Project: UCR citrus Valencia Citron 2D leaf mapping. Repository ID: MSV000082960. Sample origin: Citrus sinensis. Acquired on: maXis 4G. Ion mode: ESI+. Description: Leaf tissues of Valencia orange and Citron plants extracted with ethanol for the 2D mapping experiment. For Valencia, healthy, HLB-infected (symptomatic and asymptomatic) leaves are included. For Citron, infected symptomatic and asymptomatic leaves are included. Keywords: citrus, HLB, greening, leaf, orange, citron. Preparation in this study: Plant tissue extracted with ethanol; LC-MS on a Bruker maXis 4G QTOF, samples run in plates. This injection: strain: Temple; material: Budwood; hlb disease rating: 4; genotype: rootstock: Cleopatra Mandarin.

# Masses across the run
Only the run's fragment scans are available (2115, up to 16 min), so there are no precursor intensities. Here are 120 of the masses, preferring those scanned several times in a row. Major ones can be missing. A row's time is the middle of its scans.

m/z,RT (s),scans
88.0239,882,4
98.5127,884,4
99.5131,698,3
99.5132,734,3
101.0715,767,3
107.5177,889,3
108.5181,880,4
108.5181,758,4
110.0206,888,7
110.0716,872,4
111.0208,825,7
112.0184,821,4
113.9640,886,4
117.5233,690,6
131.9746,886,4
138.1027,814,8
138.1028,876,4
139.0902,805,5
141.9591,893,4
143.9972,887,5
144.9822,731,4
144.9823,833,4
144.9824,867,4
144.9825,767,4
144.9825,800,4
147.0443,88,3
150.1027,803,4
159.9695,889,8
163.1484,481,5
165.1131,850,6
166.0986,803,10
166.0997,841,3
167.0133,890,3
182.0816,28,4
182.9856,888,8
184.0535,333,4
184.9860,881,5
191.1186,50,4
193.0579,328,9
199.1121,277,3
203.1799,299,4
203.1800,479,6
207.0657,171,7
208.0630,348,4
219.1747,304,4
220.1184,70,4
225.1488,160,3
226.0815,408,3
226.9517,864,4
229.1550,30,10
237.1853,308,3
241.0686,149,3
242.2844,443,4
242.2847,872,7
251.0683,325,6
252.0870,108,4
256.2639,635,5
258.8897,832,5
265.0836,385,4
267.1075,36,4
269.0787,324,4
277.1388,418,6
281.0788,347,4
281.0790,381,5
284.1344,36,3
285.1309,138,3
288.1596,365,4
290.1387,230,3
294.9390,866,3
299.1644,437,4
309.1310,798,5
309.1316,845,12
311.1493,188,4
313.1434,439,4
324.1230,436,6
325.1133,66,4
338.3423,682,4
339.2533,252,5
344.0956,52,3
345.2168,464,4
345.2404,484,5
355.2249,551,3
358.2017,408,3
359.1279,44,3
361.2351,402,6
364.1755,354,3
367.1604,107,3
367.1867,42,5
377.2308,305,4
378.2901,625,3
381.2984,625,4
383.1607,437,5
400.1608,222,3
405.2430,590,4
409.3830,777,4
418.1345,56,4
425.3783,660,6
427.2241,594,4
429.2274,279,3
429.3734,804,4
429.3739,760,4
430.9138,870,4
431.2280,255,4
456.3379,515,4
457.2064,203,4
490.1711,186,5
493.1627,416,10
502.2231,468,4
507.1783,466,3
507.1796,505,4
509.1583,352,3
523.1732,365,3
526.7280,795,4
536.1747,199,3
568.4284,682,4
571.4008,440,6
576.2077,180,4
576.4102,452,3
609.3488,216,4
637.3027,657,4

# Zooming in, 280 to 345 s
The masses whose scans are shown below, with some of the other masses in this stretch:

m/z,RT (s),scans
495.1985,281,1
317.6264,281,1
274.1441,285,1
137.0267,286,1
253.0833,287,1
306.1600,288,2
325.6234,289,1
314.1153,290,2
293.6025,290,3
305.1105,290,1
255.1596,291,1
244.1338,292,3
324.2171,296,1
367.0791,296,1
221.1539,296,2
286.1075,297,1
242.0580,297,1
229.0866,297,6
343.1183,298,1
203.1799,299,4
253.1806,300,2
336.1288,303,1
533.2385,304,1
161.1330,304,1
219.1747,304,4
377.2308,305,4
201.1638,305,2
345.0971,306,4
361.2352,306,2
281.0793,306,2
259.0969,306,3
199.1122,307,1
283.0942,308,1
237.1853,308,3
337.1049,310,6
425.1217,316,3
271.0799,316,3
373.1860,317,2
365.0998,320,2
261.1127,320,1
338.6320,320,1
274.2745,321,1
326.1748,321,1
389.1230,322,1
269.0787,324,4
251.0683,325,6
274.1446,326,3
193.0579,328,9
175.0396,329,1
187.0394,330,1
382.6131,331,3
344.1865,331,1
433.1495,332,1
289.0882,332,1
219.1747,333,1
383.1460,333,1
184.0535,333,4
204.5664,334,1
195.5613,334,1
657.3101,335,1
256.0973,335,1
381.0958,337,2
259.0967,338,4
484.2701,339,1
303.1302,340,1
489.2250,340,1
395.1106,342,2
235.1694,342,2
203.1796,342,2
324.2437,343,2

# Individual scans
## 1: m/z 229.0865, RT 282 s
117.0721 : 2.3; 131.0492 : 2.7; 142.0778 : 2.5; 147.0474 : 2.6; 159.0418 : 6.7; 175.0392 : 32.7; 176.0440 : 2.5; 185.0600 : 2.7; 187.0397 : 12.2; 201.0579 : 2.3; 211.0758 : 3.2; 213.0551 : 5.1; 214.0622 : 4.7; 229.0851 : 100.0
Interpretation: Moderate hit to Angenomalin, c1(=O)ccc2ccc3c(c2o1)CC(C(=C)C)O3; C14H12O3 as [M+H]+. The formula is firmer than the structure.
Peak formulas, by exact mass:
229.0851 C14H13O3+ (precursor)
214.0622 C13H10O3+•
213.0551 C13H9O3+ (loss of CH4)
211.0758 C14H11O2+ (loss of H2O)
187.0397 C11H7O3+ (loss of C3H6)
185.0600 C12H9O2+ (loss of C2H4O)
175.0392 C10H7O3+ (loss of C4H6)
131.0492 C9H7O+ (loss of C5H6O2)

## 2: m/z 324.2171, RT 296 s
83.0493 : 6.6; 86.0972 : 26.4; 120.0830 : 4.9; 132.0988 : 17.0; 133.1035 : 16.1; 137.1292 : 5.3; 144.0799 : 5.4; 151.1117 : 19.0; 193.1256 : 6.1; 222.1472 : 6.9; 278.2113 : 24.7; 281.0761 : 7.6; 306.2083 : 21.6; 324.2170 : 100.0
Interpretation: Tentatively JA-L-Ile, CCC=CCC1C(=O)CCC1CC(=O)NC(C(=O)O)C(C)CC or a related isomer (C18H29NO4, [M+H]+).

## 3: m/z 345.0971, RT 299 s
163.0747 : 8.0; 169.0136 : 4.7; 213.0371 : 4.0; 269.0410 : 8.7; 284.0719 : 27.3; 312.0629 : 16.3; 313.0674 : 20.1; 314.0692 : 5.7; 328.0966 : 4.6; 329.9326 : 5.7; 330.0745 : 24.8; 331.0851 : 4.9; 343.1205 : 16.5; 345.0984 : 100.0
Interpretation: Ion C18H17O7+, likely [M+H]+ of C18H16O7; structure open.

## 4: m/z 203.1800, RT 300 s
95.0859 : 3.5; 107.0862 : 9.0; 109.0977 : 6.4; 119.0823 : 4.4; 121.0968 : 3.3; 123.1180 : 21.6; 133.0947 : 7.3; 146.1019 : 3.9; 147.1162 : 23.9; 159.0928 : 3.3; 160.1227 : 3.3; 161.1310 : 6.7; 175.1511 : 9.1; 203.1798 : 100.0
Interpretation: Ion formula C15H23+; adduct and structure open.

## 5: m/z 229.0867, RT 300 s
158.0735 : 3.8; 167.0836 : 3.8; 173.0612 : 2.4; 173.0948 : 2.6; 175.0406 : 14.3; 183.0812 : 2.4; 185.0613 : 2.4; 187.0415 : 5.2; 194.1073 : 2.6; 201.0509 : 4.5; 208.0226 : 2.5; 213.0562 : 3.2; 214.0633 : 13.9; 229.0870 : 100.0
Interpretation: Ion formula C14H13O3+; adduct and structure open.

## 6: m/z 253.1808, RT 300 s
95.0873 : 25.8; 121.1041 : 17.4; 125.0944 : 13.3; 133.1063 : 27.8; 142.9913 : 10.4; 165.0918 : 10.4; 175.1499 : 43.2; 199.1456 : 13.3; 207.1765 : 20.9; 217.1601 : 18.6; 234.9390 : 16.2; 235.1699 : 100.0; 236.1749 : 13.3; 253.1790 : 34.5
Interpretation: Ion formula C15H25O3+; adduct and structure open.

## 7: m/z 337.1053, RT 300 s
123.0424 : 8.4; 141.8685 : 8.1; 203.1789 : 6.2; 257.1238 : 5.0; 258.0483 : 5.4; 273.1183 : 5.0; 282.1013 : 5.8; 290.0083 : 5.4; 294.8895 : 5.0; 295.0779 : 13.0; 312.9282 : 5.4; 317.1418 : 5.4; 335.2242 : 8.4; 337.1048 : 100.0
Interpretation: Best ion formula, uncertain: C18H18NaO5+. Another ion of the same compound would help confirm this.

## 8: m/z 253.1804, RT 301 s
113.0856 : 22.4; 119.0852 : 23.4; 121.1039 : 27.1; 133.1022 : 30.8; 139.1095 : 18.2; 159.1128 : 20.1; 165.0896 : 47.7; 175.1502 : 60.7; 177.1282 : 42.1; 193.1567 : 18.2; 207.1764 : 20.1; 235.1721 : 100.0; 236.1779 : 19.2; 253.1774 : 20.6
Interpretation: Ion formula C15H25O3+; adduct and structure open. Much of the strong signal is not assigned to this ion.

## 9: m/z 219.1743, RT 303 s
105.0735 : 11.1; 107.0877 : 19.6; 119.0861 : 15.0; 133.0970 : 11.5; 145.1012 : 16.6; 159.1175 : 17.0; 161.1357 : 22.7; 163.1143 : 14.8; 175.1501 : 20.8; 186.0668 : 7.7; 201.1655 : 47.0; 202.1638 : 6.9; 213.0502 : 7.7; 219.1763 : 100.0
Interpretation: Ion formula C15H23O+; adduct and structure open.

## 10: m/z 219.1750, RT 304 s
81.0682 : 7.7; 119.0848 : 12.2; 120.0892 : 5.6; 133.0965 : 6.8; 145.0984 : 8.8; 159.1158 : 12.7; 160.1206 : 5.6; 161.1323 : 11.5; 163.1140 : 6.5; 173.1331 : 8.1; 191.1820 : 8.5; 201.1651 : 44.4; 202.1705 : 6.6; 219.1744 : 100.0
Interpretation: Ion formula C15H23O+; adduct and structure open.

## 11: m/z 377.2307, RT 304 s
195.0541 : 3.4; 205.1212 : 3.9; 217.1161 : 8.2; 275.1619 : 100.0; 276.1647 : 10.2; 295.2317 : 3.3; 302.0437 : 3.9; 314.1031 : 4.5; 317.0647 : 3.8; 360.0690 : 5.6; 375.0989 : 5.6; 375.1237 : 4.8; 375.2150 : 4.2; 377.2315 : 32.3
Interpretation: Best ion formula, uncertain: C20H34NaO5+.
Peak formulas, by exact mass:
377.2315 C20H34NaO5+ (precursor)
275.1619 C15H24NaO3+

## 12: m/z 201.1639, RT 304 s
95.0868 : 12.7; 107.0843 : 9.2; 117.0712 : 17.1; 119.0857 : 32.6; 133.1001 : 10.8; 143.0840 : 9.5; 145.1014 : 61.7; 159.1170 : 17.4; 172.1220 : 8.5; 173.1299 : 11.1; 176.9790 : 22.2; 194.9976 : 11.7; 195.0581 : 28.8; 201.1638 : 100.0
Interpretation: Ion formula C15H21+; adduct and structure open.

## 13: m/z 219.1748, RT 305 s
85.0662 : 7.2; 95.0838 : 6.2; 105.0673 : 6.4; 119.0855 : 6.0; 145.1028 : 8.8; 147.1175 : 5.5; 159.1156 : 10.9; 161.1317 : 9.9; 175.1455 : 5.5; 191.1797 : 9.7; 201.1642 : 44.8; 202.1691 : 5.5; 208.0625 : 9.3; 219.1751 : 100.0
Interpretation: Ion formula C15H23O+; adduct and structure open.

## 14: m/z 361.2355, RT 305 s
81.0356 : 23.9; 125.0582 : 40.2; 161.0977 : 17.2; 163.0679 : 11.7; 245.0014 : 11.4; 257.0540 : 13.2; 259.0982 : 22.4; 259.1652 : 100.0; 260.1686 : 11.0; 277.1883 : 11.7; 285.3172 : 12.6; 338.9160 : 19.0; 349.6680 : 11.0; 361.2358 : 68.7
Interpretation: Best ion formula, uncertain: C20H34NaO4+.

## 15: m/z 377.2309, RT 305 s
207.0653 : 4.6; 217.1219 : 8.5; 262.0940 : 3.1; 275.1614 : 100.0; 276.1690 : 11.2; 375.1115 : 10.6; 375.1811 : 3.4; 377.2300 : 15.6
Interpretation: Best ion formula, uncertain: C20H34NaO5+.
Peak formulas, by exact mass:
377.2300 C20H34NaO5+ (precursor)
275.1614 C15H24NaO3+

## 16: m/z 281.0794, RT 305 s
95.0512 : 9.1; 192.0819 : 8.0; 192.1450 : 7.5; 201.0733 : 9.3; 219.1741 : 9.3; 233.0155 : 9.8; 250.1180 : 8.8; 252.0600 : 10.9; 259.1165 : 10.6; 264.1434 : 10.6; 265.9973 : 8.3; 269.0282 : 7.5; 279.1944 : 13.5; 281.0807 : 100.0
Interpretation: Best ion formula, uncertain: C15H14NaO4+. Another ion of the same compound would help confirm this.

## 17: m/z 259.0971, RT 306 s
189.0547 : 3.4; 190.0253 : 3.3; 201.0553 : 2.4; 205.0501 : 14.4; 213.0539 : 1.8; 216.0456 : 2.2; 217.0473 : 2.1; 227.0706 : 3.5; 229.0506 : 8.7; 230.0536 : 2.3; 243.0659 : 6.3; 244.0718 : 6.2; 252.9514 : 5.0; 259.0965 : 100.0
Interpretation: Ion formula C15H15O4+; adduct and structure open.
Peak formulas, by exact mass:
259.0965 C15H15O4+ (precursor)
243.0659 C14H11O4+ (loss of CH4)
229.0506 C13H9O4+ (loss of C2H6)
227.0706 C14H11O3+ (loss of CH4O)
205.0501 C11H9O4+ (loss of C4H6)
201.0553 C12H9O3+ (loss of C3H6O)
189.0547 C11H9O3+ (loss of C4H6O)

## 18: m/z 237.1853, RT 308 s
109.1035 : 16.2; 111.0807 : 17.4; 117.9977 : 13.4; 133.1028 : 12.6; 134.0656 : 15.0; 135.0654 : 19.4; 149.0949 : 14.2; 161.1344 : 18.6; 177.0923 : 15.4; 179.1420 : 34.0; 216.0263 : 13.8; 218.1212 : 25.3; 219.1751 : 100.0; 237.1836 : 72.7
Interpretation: Losses from the precursor: H2O to 219.1751. Fragments with one fitting formula: 111.0807 C7H11O+. Formula: undetermined. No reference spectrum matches.

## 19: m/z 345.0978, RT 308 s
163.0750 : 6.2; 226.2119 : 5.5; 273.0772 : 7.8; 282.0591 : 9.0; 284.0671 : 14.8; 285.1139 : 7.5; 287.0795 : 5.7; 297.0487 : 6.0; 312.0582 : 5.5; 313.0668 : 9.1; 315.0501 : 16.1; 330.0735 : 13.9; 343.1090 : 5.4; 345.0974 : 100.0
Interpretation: Ion formula C18H17O7+; adduct and structure open.

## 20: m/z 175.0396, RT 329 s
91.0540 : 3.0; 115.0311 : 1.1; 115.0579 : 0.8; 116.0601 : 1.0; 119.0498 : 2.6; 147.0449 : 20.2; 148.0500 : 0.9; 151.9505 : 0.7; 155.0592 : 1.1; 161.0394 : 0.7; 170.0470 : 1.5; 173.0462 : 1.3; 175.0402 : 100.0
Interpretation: Ion formula C10H7O3+; adduct and structure open.
Peak formulas, by exact mass:
175.0402 C10H7O3+ (precursor)
147.0449 C9H7O2+ (loss of CO)
119.0498 C8H7O+ (loss of C2O2)
91.0540 C7H7+ (loss of C3O3)

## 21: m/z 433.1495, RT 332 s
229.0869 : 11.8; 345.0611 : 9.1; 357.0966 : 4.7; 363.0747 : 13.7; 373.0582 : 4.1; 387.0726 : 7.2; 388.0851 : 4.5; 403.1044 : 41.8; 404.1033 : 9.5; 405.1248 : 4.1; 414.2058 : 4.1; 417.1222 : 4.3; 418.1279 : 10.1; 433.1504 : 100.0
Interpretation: Ion C22H25O9+, likely [M+H]+ of C22H24O9; structure open. Class: Flavonoids.
Peak formulas, by exact mass:
433.1504 C22H25O9+ (precursor)
418.1279 C21H22O9+•
403.1044 C20H19O9+ (loss of C2H6)
357.0966 C19H17O7+ (loss of C3H8O2)
345.0611 C17H13O8+ (loss of C5H12O)
229.0869 C14H13O3+
Chance of each structure for C22H24O9 [M+H]+:
COc1c(O)ccc2c(C3OC(CO)C(O)C(O)C3O)c3cc(C)cc(O)c3c(O)c12 (0.11)
Agecorynin C, COc1cc(OC)c(-c2cc(=O)c3c(OC)c(OC)c(OC)c(OC)c3o2)cc1OC (0.08)
not listed (0.81)

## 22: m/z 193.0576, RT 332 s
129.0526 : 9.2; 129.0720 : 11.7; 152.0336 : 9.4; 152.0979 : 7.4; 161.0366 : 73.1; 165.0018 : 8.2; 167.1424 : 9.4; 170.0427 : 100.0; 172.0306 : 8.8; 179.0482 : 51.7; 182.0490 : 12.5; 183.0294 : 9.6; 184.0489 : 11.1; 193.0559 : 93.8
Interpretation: Reads as calcium adduct ion (CaC6H17O2S+).

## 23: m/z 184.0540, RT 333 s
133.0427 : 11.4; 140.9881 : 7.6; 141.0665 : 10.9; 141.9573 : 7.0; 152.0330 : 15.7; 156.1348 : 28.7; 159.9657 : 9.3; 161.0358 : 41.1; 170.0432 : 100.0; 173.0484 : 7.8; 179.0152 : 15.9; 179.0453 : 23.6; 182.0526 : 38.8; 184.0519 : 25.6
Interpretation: Formula: undetermined. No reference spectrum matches.

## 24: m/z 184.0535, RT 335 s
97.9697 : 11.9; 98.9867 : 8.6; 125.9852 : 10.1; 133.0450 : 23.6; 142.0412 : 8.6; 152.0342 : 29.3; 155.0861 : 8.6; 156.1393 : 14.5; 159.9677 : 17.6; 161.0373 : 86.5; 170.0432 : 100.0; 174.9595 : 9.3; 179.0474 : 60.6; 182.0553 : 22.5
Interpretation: Formula: undetermined. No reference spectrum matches.

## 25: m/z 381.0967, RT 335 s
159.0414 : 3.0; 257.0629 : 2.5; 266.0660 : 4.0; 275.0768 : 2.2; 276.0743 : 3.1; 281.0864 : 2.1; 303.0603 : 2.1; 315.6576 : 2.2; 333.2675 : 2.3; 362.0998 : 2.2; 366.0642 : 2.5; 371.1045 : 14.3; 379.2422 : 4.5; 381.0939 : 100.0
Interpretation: Best ion formula, uncertain: C19H18NaO7+. A better scan would help confirm this.

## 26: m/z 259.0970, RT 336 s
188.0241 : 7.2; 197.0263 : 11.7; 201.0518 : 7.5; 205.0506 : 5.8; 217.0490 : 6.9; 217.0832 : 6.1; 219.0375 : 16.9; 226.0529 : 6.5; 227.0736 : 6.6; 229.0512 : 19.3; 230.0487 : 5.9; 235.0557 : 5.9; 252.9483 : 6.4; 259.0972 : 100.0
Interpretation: Ion formula C15H15O4+; adduct and structure open.

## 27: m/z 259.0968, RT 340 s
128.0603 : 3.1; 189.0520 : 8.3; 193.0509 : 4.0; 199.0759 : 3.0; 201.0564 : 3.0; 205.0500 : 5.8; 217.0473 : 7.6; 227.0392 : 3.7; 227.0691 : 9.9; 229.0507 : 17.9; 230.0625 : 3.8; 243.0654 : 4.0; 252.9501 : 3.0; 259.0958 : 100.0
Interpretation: Ion formula C15H15O4+; adduct and structure open.

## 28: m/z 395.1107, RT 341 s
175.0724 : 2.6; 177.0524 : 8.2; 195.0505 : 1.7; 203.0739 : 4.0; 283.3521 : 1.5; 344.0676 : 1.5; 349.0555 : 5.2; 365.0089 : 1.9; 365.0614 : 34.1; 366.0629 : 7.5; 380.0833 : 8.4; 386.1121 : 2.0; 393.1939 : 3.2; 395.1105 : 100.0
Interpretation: Ion C20H20NaO7+, likely [M+Na]+ of C20H20O7; structure open.

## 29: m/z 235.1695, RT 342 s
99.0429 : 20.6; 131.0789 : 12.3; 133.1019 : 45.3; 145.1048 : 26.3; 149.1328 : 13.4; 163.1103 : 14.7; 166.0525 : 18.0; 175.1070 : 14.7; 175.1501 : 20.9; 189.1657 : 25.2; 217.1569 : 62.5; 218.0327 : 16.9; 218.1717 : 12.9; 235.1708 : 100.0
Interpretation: Ion formula C15H23O2+; adduct and structure open.

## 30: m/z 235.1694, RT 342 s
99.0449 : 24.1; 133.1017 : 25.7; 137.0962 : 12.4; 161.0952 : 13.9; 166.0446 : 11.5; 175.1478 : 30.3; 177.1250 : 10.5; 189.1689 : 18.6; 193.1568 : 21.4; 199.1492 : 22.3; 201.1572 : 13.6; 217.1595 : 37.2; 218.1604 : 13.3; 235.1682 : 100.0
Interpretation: Losses from the precursor: H2O to 217.1595, 2 H2O to 199.1492, C2H4O2 to 175.1478. Fragments with one fitting formula: 133.1017 C10H13+, 99.0449 C5H7O2+. Formula: undetermined. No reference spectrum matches.

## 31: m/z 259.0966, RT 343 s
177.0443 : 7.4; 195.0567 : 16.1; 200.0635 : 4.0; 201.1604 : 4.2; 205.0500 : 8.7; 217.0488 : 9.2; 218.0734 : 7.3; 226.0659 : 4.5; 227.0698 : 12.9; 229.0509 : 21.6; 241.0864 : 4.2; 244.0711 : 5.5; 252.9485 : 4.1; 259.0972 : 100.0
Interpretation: Ion formula C15H15O4+; adduct and structure open.

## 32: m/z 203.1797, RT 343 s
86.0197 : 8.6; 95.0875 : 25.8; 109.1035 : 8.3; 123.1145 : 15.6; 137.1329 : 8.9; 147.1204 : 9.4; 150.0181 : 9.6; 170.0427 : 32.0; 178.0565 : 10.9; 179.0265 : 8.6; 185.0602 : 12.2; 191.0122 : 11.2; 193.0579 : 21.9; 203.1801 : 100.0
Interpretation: Best ion formula, uncertain: C15H23+. Much of the strong signal is not assigned to this ion.

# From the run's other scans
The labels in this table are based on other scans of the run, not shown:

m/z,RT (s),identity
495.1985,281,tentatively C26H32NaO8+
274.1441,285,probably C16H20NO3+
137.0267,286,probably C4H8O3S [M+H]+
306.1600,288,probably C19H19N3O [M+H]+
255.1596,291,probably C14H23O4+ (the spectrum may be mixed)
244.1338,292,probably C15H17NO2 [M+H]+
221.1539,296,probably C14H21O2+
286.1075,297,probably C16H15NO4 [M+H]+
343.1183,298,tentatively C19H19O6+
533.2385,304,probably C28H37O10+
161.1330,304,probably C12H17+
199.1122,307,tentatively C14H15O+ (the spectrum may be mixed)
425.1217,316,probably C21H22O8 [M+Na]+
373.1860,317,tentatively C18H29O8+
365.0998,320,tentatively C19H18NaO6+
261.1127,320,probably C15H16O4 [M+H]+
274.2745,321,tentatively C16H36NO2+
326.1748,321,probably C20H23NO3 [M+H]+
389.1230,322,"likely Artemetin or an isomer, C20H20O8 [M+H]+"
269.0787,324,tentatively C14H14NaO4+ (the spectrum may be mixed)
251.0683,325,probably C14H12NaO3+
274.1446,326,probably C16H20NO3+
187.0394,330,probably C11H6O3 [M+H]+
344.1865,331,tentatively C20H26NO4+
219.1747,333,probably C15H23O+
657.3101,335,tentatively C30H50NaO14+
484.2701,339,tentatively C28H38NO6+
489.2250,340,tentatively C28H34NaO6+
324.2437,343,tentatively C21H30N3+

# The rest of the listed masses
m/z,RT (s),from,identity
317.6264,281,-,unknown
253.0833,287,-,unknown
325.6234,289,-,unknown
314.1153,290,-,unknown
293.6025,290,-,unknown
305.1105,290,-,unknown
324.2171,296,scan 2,"tentatively JA-L-Ile or an isomer, C18H29NO4 [M+H]+"
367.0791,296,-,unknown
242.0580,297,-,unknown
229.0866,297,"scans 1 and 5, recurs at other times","tentatively Angenomalin or an isomer, C14H12O3 [M+H]+ (perhaps background, or a peak's tail)"
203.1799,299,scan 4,probably C15H23+
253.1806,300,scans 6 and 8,probably C15H25O3+
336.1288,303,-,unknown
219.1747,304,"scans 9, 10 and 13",probably C15H23O+
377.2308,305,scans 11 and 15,tentatively C20H34NaO5+
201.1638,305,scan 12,probably C15H21+
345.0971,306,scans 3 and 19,probably C18H16O7 [M+H]+
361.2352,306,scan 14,tentatively C20H34NaO4+
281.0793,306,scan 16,tentatively C15H14NaO4+
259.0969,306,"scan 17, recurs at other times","C15H15O4+ (perhaps background, or a peak's tail)"
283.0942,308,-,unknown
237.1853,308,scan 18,unknown
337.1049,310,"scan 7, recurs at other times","tentatively C18H18NaO5+ (perhaps background, or a peak's tail)"
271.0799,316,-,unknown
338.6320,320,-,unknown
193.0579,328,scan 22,probably a calcium adduct ion
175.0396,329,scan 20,C10H7O3+
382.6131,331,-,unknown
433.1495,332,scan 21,probably C22H24O9 [M+H]+
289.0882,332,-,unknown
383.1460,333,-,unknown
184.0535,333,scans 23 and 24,unknown
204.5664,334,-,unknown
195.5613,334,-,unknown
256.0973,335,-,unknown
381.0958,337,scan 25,tentatively C19H18NaO7+
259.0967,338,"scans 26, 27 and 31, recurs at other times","probably C15H15O4+ (perhaps background, or a peak's tail)"
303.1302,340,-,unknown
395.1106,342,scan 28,probably C20H20O7 [M+Na]+
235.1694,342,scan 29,probably C15H23O2+
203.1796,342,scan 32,tentatively C15H23+ (the spectrum may be mixed)